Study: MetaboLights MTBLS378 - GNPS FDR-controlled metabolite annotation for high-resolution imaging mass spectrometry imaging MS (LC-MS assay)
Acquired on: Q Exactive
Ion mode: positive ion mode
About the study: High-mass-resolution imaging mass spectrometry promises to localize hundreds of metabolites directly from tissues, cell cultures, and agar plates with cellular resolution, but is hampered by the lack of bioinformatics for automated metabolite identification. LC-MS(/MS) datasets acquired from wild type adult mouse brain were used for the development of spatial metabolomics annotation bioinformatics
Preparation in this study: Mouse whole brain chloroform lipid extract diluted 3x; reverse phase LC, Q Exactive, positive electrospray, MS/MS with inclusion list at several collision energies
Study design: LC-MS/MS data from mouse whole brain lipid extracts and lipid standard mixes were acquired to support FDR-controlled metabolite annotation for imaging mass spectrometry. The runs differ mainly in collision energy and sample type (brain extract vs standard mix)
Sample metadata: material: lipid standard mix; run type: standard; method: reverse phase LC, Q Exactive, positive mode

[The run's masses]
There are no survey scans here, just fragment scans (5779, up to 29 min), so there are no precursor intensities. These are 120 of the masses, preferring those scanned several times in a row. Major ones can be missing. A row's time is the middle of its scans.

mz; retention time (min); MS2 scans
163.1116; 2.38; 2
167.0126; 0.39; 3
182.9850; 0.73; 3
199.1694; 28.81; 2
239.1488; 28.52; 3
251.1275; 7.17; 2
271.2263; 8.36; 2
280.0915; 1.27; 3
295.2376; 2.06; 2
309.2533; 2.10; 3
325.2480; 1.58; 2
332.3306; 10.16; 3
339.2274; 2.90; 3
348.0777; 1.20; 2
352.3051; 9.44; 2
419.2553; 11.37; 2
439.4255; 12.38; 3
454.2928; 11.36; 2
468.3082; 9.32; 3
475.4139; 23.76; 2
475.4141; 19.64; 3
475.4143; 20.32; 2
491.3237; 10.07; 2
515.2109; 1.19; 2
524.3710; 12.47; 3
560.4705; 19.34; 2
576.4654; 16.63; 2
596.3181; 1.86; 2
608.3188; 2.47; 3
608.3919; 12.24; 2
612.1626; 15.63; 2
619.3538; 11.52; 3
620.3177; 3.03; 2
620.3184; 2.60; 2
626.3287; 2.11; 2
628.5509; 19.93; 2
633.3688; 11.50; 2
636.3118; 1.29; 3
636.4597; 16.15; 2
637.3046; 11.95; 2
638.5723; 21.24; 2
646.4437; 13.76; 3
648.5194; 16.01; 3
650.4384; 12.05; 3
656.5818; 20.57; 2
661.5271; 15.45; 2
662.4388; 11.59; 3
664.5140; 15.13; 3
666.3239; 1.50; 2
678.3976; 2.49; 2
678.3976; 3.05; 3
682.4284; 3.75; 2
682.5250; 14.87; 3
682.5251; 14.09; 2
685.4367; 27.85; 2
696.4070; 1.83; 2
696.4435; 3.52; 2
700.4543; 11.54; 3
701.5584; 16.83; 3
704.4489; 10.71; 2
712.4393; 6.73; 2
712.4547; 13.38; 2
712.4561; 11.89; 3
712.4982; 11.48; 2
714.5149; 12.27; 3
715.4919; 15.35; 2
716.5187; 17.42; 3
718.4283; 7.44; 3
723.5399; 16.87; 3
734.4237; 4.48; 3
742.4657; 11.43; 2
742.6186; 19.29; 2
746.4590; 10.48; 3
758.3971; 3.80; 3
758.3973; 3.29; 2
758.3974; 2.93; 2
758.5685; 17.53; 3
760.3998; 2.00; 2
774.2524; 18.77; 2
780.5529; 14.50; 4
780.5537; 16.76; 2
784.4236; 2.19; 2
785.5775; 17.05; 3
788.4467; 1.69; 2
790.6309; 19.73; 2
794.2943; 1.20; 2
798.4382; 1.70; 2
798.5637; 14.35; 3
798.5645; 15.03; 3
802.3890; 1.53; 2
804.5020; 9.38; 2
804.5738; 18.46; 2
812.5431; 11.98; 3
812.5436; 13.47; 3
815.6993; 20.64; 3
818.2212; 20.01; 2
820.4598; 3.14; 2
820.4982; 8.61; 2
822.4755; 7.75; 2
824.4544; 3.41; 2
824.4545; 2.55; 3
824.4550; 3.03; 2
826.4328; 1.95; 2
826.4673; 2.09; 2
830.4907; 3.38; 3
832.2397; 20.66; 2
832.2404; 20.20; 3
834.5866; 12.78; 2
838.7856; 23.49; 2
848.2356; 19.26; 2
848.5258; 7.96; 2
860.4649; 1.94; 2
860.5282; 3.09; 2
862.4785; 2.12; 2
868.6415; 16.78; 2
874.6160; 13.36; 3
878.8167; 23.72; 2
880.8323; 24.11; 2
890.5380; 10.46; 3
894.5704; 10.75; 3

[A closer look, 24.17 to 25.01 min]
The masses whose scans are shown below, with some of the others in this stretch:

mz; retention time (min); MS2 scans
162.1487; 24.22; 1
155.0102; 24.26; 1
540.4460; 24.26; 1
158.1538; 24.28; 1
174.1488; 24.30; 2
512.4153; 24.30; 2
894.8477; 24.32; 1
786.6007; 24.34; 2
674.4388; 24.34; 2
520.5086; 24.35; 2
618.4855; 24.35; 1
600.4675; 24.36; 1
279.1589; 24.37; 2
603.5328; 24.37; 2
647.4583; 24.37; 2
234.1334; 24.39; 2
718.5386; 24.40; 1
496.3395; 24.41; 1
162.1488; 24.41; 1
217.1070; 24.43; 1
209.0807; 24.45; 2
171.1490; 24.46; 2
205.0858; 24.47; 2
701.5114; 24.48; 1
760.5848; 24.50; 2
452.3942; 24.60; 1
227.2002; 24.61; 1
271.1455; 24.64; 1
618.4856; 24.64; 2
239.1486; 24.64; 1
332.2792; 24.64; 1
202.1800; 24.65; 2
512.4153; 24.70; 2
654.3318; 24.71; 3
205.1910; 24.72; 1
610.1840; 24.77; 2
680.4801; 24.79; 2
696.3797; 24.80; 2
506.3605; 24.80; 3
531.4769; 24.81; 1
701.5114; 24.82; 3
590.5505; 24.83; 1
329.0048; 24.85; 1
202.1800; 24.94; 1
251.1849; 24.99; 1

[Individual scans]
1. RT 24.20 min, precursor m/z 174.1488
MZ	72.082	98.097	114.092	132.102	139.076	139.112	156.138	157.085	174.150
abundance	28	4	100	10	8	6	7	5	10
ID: Ion C9H20NO2+, likely [M+H]+ of C9H19NO2; structure open. Confidence 0.97.
Peak formulas, by exact mass: 72.082 C4H10N+ loss of C5H10O2 | 98.097 C6H12N+ loss of C3H8O2 | 114.092 C6H12NO+ loss of C3H8O | 132.102 C6H14NO2+ loss of C3H6 | 139.112 C9H15O+ loss of H2O + NH3 | 156.138 C9H18NO+ loss of H2O | 174.150 C9H20NO2+ precursor
Chance of each structure for C9H19NO2 [M+H]+: CC(=O)CC(C)NC(C)(C)CO (in silico) 0.14 | other 0.86

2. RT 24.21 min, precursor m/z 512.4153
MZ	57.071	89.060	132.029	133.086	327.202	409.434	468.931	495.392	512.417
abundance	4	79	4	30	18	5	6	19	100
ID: Ion C26H58NO8+, likely [M+NH4]+ of C26H54O8; structure open. Confidence 0.93. Class: Organooxygen compounds.
Peak formulas, by exact mass: 57.071 C4H9+ | 89.060 C4H9O2+ | 133.086 C6H13O3+ | 327.202 C14H31O8+ loss of C12H27N | 495.392 C26H55O8+ loss of NH3 | 512.417 C26H58NO8+ precursor

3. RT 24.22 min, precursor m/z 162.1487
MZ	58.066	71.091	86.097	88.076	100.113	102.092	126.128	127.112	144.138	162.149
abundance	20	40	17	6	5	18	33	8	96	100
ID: Composition C8H20NO2+; not identified further. Confidence 0.99.
Peak formulas, by exact mass: 58.066 C3H8N+ loss of C5H12O2 | 86.097 C5H12N+ loss of C3H8O2 | 88.076 C4H10NO+ loss of C4H10O | 100.113 C6H14N+ loss of C2H6O2 | 102.092 C5H12NO+ loss of C3H8O | 126.128 C8H16N+ loss of 2 H2O | 127.112 C8H15O+ loss of H2O + NH3 | 144.138 C8H18NO+ loss of H2O | 162.149 C8H20NO2+ precursor

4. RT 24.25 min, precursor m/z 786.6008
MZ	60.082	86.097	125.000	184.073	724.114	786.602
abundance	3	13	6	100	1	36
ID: PC 36:2, C44H84NO8P, [M+H]+; phosphatidylcholine by its class-specific fragments.
Peak formulas, by exact mass: 86.097 C5H12N+ | 786.602 C44H85NO8P+ precursor

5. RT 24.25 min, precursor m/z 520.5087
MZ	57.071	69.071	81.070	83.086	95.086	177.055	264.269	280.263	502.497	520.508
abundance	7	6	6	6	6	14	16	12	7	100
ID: [M+H-H2O]+ of Cer 18:1;O2/16:0, C34H67NO3 (rule-based lipid annotation). Double-bond positions are not determined.
Peak formulas, by exact mass: 57.071 C4H9+ | 69.071 C5H9+ | 81.070 C6H9+ | 83.086 C6H11+ | 95.086 C7H11+ | 264.269 C18H34N+ | 520.508 C34H66NO2+ precursor

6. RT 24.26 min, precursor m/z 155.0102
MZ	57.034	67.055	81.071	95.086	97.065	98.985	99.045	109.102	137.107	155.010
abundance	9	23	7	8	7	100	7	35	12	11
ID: Composition C3H8O5P+; not identified further. May be an in-source fragment. Confidence 0.99.
Peak formulas, by exact mass: 57.034 C3H5O+ loss of H3PO4 | 98.985 H4O4P+ loss of C3H4O | 155.010 C3H8O5P+ precursor

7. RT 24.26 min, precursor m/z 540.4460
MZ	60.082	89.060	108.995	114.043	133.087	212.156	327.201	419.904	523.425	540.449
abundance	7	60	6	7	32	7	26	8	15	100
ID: Tentatively CCCCCCCCCCCCCCOCCOCCOCCOCCOCCOCCOCCO or a related isomer (C28H58O8, [M+NH4]+). Confidence 0.58. Class: Organooxygen compounds.

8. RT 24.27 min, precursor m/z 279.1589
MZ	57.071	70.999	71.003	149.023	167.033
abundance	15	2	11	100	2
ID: Ion C16H23O4+, likely [M+H]+ of C16H22O4; structure open. Confidence 0.81. Class: Benzene and substituted derivatives.
Peak formulas, by exact mass: 57.071 C4H9+ | 149.023 C8H5O3+ loss of C8H18O

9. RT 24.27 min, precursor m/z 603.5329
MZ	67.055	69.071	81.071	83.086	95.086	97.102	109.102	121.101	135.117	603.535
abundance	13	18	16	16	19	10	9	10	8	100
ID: Ion C39H71O4+, likely [M+H-H2O]+ of C39H72O5; structure open. Confidence 0.95. Class: Glycerolipids.
Peak formulas, by exact mass: 67.055 C5H7+ | 69.071 C5H9+ | 81.071 C6H9+ | 83.086 C6H11+ | 95.086 C7H11+ | 97.102 C7H13+ | 109.102 C8H13+ | 121.101 C9H13+ | 135.117 C10H15+ | 603.535 C39H71O4+ precursor

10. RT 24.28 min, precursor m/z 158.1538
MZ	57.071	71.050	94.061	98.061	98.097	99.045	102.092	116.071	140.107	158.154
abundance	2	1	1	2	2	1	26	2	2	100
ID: Ion C9H20NO+, likely [M+H]+ of C9H19NO; structure open. Confidence 0.95.
Peak formulas, by exact mass: 57.071 C4H9+ loss of C5H11NO | 71.050 C4H7O+ loss of C5H13N | 98.097 C6H12N+ loss of C3H8O | 102.092 C5H12NO+ loss of C4H8 | 158.154 C9H20NO+ precursor
Chance of each structure for C9H19NO [M+H]+: N,N-dibutylformamide, CCCCN(C=O)CCCC 0.14 | N-tert-butyl-2,2-dimethylpropanamide, CC(C)(C)NC(=O)C(C)(C)C 0.08 | other 0.78

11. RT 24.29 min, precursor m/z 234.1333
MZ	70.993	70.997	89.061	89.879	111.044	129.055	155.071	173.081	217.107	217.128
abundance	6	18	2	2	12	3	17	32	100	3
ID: Composition C10H20NO5+; not identified further. Confidence 1.00.
Peak formulas, by exact mass: 111.044 C6H7O2+ | 155.071 C8H11O3+ | 173.081 C8H13O4+ loss of C2H7NO | 217.107 C10H17O5+ loss of NH3

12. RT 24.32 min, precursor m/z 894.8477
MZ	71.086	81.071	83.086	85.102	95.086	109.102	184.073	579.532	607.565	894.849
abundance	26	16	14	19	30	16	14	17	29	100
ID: Small ions: 109.102 C8H13+, 95.086 C7H11+, 85.102 C6H13+, 83.086 C6H11+, 81.071 C6H9+, 71.086 C5H11+. No confident formula. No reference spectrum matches.

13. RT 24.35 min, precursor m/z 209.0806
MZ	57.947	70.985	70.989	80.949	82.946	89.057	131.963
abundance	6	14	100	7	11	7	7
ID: Ion C11H13O4+, likely [M+H]+ of C11H12O4; structure open. Much of the strong signal is not assigned to this ion.

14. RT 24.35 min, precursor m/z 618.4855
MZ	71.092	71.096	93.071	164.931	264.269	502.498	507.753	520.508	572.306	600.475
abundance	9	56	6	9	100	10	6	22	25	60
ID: Likely the lipid CerP 34:1;O2 (C34H68NO6P, [M+H]+). A better scan would help confirm this. Confidence 0.73.
Peak formulas, by exact mass: 93.071 C7H9+ | 264.269 C18H34N+ | 600.475 C34H67NO5P+ loss of H2O

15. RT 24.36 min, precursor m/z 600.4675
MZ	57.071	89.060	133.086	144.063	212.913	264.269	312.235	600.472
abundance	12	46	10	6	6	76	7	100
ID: Composition C30H66NO10+; not identified further. Confidence 1.00. Class: Organooxygen compounds.
Peak formulas, by exact mass: 57.071 C4H9+ | 89.060 C4H9O2+ | 133.086 C6H13O3+ | 264.269 C18H34N+ | 312.235 C21H30NO+ | 600.472 C30H66NO10+ precursor

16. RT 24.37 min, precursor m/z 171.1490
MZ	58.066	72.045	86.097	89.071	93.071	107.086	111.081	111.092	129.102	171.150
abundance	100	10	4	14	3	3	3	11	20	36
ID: Composition C9H19N2O+; not identified further. Confidence 1.00.
Peak formulas, by exact mass: 58.066 C3H8N+ loss of C6H11NO | 72.045 C3H6NO+ loss of C6H13N | 86.097 C5H12N+ loss of C4H7NO | 89.071 C3H9N2O+ loss of C6H10 | 111.092 C6H11N2+ loss of C3H8O | 129.102 C6H13N2O+ loss of C3H6 | 171.150 C9H19N2O+ precursor
Chance of each structure for C9H18N2O [M+H]+: 3-Cyclohexyl-1,1-dimethylurea, CN(C)C(=O)NC1CCCCC1 0.11 | other 0.89

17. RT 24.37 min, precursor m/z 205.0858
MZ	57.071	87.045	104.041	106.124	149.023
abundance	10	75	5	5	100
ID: Likely Monobutyl phthalate, CCCCOC(=O)c1ccccc1C(=O)O or a close isomer (C12H14O4, [M+H-H2O]+). Confidence 0.80.
Peak formulas, by exact mass: 57.071 C4H9+ loss of C8H4O3 | 87.045 C4H7O2+ loss of C8H6O | 149.023 C8H5O3+ loss of C4H8
Chance of each structure for C12H14O4 [M+H-H2O]+: Monobutyl phthalate, CCCCOC(=O)c1ccccc1C(=O)O 0.47 | other 0.53

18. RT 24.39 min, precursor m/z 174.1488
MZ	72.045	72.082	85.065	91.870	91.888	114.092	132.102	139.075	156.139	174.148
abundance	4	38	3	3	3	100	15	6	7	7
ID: Ion C9H20NO2+, likely [M+H]+ of C9H19NO2; structure open. Confidence 0.97.
Peak formulas, by exact mass: 72.082 C4H10N+ loss of C5H10O2 | 114.092 C6H12NO+ loss of C3H8O | 132.102 C6H14NO2+ loss of C3H6 | 156.139 C9H18NO+ loss of H2O | 174.148 C9H20NO2+ precursor
Chance of each structure for C9H19NO2 [M+H]+: CC(=O)CC(C)NC(C)(C)CO (in silico) 0.14 | other 0.86

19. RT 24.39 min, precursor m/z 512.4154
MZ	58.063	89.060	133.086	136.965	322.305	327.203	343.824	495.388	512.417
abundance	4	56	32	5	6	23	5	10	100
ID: Ion C26H58NO8+, likely [M+NH4]+ of C26H54O8; structure open. Confidence 0.93. Class: Organooxygen compounds.
Peak formulas, by exact mass: 89.060 C4H9O2+ | 133.086 C6H13O3+ | 327.203 C14H31O8+ loss of C12H27N | 512.417 C26H58NO8+ precursor

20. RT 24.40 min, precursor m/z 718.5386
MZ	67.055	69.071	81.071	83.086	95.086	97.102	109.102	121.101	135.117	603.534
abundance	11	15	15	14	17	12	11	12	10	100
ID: Composition C39H77NO8P+; not identified further. Confidence 0.99. Class: Glycerophospholipids.
Peak formulas, by exact mass: 67.055 C5H7+ | 69.071 C5H9+ | 81.071 C6H9+ | 83.086 C6H11+ | 95.086 C7H11+ | 97.102 C7H13+ | 109.102 C8H13+ | 121.101 C9H13+ | 135.117 C10H15+

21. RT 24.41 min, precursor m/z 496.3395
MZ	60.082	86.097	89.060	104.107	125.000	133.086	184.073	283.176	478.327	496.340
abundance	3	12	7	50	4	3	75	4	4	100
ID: [M+H]+ of LPC 16:0, C24H50NO7P (rule-based lipid annotation).
Peak formulas, by exact mass: 86.097 C5H12N+ | 104.107 C5H14NO+ | 496.340 C24H51NO7P+ precursor

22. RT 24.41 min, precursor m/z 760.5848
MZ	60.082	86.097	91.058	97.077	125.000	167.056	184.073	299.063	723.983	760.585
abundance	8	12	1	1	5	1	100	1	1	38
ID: Lipid: PC 34:1 (C42H82NO8P, [M+H]+).
Peak formulas, by exact mass: 60.082 C3H10N+ | 86.097 C5H12N+ | 760.585 C42H83NO8P+ precursor

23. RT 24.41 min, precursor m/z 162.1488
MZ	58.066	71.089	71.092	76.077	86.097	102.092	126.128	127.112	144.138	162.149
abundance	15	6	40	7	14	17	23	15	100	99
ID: Composition C8H20NO2+; not identified further. Confidence 0.99.
Peak formulas, by exact mass: 58.066 C3H8N+ loss of C5H12O2 | 76.077 C3H10NO+ loss of C5H10O | 86.097 C5H12N+ loss of C3H8O2 | 102.092 C5H12NO+ loss of C3H8O | 126.128 C8H16N+ loss of 2 H2O | 127.112 C8H15O+ loss of H2O + NH3 | 144.138 C8H18NO+ loss of H2O | 162.149 C8H20NO2+ precursor

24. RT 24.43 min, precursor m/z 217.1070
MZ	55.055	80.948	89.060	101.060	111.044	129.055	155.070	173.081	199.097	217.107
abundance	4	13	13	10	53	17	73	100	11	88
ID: [M+H]+ of C10H16O5; best candidate, uncertain: Lactone G (AA-DEG), O=C1CCCCC(=O)OCCOCCO1. Confidence 0.61.
Peak formulas, by exact mass: 55.055 C4H7+ loss of C6H10O5 | 89.060 C4H9O2+ loss of C6H8O3 | 101.060 C5H9O2+ loss of C5H8O3 | 111.044 C6H7O2+ loss of C4H10O3 | 129.055 C6H9O3+ loss of C4H8O2 | 155.070 C8H11O3+ loss of C2H6O2 | 173.081 C8H13O4+ loss of C2H4O | 199.097 C10H15O4+ loss of H2O | 217.107 C10H17O5+ precursor
Chance of each structure for C10H16O5 [M+H]+: Lactone G (AA-DEG), O=C1CCCCC(=O)OCCOCCO1 0.61 | other 0.39

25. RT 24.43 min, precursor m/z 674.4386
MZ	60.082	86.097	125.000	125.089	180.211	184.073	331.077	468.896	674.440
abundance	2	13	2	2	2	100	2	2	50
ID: Ion formula probably C35H65NO9P+. Confidence 0.90. Class: Glycerophospholipids.
Peak formulas, by exact mass: 86.097 C5H12N+ | 674.440 C35H65NO9P+ precursor

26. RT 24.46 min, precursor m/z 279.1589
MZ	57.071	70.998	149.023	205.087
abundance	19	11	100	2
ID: Ion C16H23O4+, likely [M+H]+ of C16H22O4; structure open. Confidence 1.00. Class: Benzene and substituted derivatives.
Peak formulas, by exact mass: 57.071 C4H9+ | 149.023 C8H5O3+ loss of C8H18O

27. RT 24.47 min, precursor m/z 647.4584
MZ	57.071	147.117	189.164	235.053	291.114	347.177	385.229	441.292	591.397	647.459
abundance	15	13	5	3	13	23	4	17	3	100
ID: Tentatively Irgafos 168, CC(C)(C)c1ccc(OP(Oc2ccc(C(C)(C)C)cc2C(C)(C)C)Oc2ccc(C(C)(C)C)cc2C(C)(C)C)c(C(C)(C)C)c1 or a related isomer (C42H63O3P, [M+H]+). Confidence 0.61. Class: Benzene and substituted derivatives.
Peak formulas, by exact mass: 57.071 C4H9+ | 147.117 C11H15+ | 189.164 C14H21+ | 235.053 C12H12O3P+ | 347.177 C20H28O3P+ | 591.397 C38H56O3P+ loss of C4H8 | 647.459 C42H64O3P+ precursor
Chance of each structure for C42H63O3P [M+H]+: Irgafos 168, CC(C)(C)c1ccc(OP(Oc2ccc(C(C)(C)C)cc2C(C)(C)C)Oc2ccc(C(C)(C)C)cc2C(C)(C)C)c(C(C)(C)C)c1 0.50 | tris(3,5-ditert-butylphenyl) phosphite, CC(C)(C)c1cc(OP(Oc2cc(C(C)(C)C)cc(C(C)(C)C)c2)Oc2cc(C(C)(C)C)cc(C(C)(C)C)c2)cc(C(C)(C)C)c1 0.04 | other 0.46

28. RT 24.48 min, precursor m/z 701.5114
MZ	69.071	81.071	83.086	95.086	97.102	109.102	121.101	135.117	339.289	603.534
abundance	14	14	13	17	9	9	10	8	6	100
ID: Composition C39H74O8P+; not identified further.

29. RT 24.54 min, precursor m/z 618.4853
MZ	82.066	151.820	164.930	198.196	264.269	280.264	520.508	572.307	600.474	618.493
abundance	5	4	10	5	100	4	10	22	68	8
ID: Composition C34H69NO6P+; not identified further. A better scan would help confirm this.

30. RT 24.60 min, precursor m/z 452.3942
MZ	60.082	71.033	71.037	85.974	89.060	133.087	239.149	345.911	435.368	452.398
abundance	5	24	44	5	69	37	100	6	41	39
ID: Composition C24H54NO6+; not identified further. Confidence 1.00. Class: Organooxygen compounds.
Peak formulas, by exact mass: 239.149 C10H23O6+ | 435.368 C24H51O6+ loss of NH3 | 452.398 C24H54NO6+ precursor

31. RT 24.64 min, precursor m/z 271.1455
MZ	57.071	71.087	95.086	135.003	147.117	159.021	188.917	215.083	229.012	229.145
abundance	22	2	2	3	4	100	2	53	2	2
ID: Ion C14H24O3P+, likely [M+H]+ of C14H23O3P; structure open. Confidence 0.86. Class: Benzene and substituted derivatives.
Peak formulas, by exact mass: 57.071 C4H9+ | 159.021 C6H8O3P+ loss of C8H16 | 215.083 C10H16O3P+ loss of C4H8
Chance of each structure for C14H23O3P [M+H]+: (2,4-ditert-butylphenyl) dihydrogen phosphite, CC(C)(C)c1ccc(OP(O)O)c(C(C)(C)C)c1 0.19 | other 0.81

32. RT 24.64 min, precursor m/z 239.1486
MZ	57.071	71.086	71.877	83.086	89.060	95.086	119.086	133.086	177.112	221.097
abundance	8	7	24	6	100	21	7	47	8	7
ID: Formula candidates: C10H23O6+, score 0.82. The first would be C10H22O6 as [M+H]+. If C10H23O6+: assigned ions: 177.112 C8H17O4+, 133.086 C6H13O3+, 119.086 C9H11+, 95.086 C7H11+, 89.060 C4H9O2+, 83.086 C6H11+, 71.086 C5H11+, 57.071 C4H9+. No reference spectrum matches.

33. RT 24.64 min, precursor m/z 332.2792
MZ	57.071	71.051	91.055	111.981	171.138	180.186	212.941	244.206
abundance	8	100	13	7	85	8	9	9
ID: Ion formula probably C18H38NO4+.

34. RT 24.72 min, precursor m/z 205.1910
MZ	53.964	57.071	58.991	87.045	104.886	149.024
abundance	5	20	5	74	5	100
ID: Ion formula probably C10H25N2O2+. This ion alone may not settle the call. Much of the strong signal is not assigned to this ion.

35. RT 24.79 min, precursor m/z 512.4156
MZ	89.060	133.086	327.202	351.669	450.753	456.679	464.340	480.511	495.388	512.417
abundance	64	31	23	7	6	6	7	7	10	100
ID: Ion C26H58NO8+, likely [M+NH4]+ of C26H54O8; structure open. Confidence 0.86. Class: Organooxygen compounds. A better scan would help confirm this.
Peak formulas, by exact mass: 89.060 C4H9O2+ | 133.086 C6H13O3+ | 327.202 C14H31O8+ loss of C12H27N | 512.417 C26H58NO8+ precursor
Chance of each structure for C26H54O8 [M+NH4]+: Dodecylheptaglycol, CCCCCCCCCCCCOCCOCCOCCOCCOCCOCCOCCO 0.14 | CCCCCCCCCCC(C)OCCOCCOCCOCCOCCOCCOCCO (in silico) 0.06 | CCCCCCCC(CCCC)OCCOCCOCCOCCOCCOCCOCCO 0.05 | other 0.75

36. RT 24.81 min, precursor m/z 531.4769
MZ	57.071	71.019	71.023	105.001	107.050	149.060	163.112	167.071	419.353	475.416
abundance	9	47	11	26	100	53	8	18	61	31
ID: Likely Irganox 1076, CCCCCCCCCCCCCCCCCCOC(=O)CCc1cc(C(C)(C)C)c(O)c(C(C)(C)C)c1 or a close isomer (C35H62O3, [M+H]+). Confidence 0.85. Class: Fatty Acyls.
Peak formulas, by exact mass: 57.071 C4H9+ | 107.050 C7H7O+ | 149.060 C9H9O2+ | 163.112 C11H15O+ | 167.071 C9H11O3+ | 419.353 C27H47O3+ loss of C8H16 | 475.416 C31H55O3+ loss of C4H8
Chance of each structure for C35H62O3 [M+H]+: Irganox 1076, CCCCCCCCCCCCCCCCCCOC(=O)CCc1cc(C(C)(C)C)c(O)c(C(C)(C)C)c1 0.36 | other 0.64

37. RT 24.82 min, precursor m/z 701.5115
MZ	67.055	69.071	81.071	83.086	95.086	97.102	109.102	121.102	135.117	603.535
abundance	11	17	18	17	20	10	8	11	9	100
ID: Ion C39H74O8P+, likely [M+H]+ of C39H73O8P; structure open. Confidence 1.00. Class: Glycerophospholipids.
Peak formulas, by exact mass: 67.055 C5H7+ | 69.071 C5H9+ | 81.071 C6H9+ | 83.086 C6H11+ | 95.086 C7H11+ | 97.102 C7H13+ | 109.102 C8H13+ | 121.102 C9H13+ | 135.117 C10H15+ | 603.535 C39H71O4+ loss of H3PO4

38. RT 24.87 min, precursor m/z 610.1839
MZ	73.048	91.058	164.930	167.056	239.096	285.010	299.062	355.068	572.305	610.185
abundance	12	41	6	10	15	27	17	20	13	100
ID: Reads as siloxane background ion. Confidence 0.95.

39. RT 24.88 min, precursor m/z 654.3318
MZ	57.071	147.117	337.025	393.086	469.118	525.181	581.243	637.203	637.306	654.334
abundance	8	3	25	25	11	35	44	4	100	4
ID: [M+NH4]+ of C33H50O8P2; best candidate, uncertain: CC(C)(C)c1ccc(OP2(=O)OCC3(CO2)COP(=O)(Oc2ccc(C(C)(C)C)cc2C(C)(C)C)OC3)c(C(C)(C)C)c1. Confidence 0.65. Class: Organic phosphoric acids and derivatives.
Peak formulas, by exact mass: 57.071 C4H9+ | 337.025 C11H15O8P2+ | 469.118 C21H27O8P2+ loss of C12H27N | 525.181 C25H35O8P2+ loss of C8H19N | 581.243 C29H43O8P2+ loss of C4H11N | 637.306 C33H51O8P2+ loss of NH3 | 654.334 C33H54NO8P2+ precursor
Chance of each structure for C33H50O8P2 [M+NH4]+: CC(C)(C)c1ccc(OP2(=O)OCC3(CO2)COP(=O)(Oc2ccc(C(C)(C)C)cc2C(C)(C)C)OC3)c(C(C)(C)C)c1 0.65 | other 0.35

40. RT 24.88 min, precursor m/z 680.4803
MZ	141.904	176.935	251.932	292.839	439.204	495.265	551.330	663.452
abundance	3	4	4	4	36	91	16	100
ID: Ion formula probably C42H67NO4P+. This ion alone may not settle the call.

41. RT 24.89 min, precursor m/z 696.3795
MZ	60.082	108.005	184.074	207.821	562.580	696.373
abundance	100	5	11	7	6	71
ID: Small ions: 60.082 C3H10N+. Formula candidates: C32H58NO15+, score 0.44. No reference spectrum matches.

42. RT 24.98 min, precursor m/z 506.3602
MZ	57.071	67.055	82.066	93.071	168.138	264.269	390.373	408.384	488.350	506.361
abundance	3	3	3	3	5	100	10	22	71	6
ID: Composition C26H53NO6P+; not identified further.

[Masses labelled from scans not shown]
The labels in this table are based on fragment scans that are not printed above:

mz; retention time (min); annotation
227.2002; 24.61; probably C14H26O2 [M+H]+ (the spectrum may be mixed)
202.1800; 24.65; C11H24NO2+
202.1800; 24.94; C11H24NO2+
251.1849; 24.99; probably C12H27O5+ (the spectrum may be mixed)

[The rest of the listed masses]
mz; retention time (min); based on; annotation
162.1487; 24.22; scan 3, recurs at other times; C8H20NO2+ (perhaps background, or a peak's tail)
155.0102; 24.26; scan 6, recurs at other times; C3H8O5P+ (perhaps background, or a peak's tail)
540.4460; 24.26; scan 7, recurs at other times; tentatively CCCCCCCCCCCCCCOCCOCCOCCOCCOCCOCCOCCO or an isomer, C28H58O8 [M+NH4]+, usually a lab contaminant (perhaps background, or a peak's tail)
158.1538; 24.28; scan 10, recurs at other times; probably C9H19NO [M+H]+ (perhaps background, or a peak's tail)
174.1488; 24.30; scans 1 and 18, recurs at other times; probably C9H19NO2 [M+H]+ (perhaps background, or a peak's tail)
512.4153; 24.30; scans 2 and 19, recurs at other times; probably C26H54O8 [M+NH4]+ (perhaps background, or a peak's tail)
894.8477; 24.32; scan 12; unassigned
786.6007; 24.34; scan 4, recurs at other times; PC 36:2, C44H84NO8P [M+H]+ (perhaps background, or a peak's tail)
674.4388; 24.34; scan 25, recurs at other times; tentatively C35H65NO9P+ (perhaps background, or a peak's tail)
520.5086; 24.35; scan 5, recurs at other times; Cer 18:1;O2/16:0, C34H67NO3 [M+H-H2O]+ (perhaps background, or a peak's tail)
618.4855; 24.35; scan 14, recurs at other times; likely CerP 34:1;O2, C34H68NO6P [M+H]+ (perhaps background, or a peak's tail)
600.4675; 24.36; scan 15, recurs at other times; C30H66NO10+ (perhaps background, or a peak's tail)
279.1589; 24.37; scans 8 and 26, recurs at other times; probably C16H22O4 [M+H]+ (perhaps background, or a peak's tail)
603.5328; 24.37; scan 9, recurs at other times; probably C39H72O5 [M+H-H2O]+ (perhaps background, or a peak's tail)
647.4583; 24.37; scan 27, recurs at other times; tentatively Irgafos 168 or an isomer, C42H63O3P [M+H]+, usually a lab contaminant (perhaps background, or a peak's tail)
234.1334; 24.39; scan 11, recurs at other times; C10H20NO5+ (perhaps background, or a peak's tail)
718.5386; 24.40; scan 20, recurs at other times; C39H77NO8P+ (perhaps background, or a peak's tail)
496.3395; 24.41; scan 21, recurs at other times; LPC 16:0, C24H50NO7P [M+H]+ (perhaps background, or a peak's tail)
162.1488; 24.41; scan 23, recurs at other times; C8H20NO2+ (perhaps background, or a peak's tail)
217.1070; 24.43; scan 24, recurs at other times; tentatively Lactone G (AA-DEG), C10H16O5 [M+H]+, usually a lab contaminant (perhaps background, or a peak's tail)
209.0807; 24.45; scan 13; probably C11H12O4 [M+H]+ (the spectrum may be mixed)
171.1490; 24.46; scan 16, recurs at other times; C9H19N2O+ (perhaps background, or a peak's tail)
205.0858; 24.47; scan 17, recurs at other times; likely Monobutyl phthalate or an isomer, C12H14O4 [M+H-H2O]+, usually a lab contaminant (perhaps background, or a peak's tail)
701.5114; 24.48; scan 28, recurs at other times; probably C39H74O8P+ (perhaps background, or a peak's tail)
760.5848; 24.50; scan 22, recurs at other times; PC 34:1, C42H82NO8P [M+H]+ (perhaps background, or a peak's tail)
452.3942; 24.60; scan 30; C24H54NO6+
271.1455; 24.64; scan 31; probably C14H23O3P [M+H]+
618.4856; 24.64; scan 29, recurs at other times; probably C34H69NO6P+ (perhaps background, or a peak's tail)
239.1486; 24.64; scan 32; unassigned
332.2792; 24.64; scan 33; tentatively C18H38NO4+
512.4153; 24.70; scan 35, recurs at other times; probably C26H54O8 [M+NH4]+ (perhaps background, or a peak's tail)
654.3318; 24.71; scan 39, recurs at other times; tentatively CC(C)(C)c1ccc(OP2(=O)OCC3(CO2)COP(=O)(Oc2ccc(C(C)(C)C)cc2C(C)(C)C)OC3)c(C(C)(C)C)c1, C33H50O8P2 [M+NH4]+, usually a lab contaminant (perhaps background, or a peak's tail)
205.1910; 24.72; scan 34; tentatively C10H25N2O2+ (the spectrum may be mixed)
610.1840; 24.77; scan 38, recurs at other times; probably a siloxane background ion (perhaps background, or a peak's tail)
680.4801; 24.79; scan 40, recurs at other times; tentatively C42H67NO4P+ (perhaps background, or a peak's tail)
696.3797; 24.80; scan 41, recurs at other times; unassigned (perhaps background, or a peak's tail)
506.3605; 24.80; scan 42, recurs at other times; probably C26H53NO6P+ (perhaps background, or a peak's tail)
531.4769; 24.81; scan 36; likely Irganox 1076 or an isomer, C35H62O3 [M+H]+, usually a lab contaminant
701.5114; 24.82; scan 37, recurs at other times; probably C39H73O8P [M+H]+ (perhaps background, or a peak's tail)
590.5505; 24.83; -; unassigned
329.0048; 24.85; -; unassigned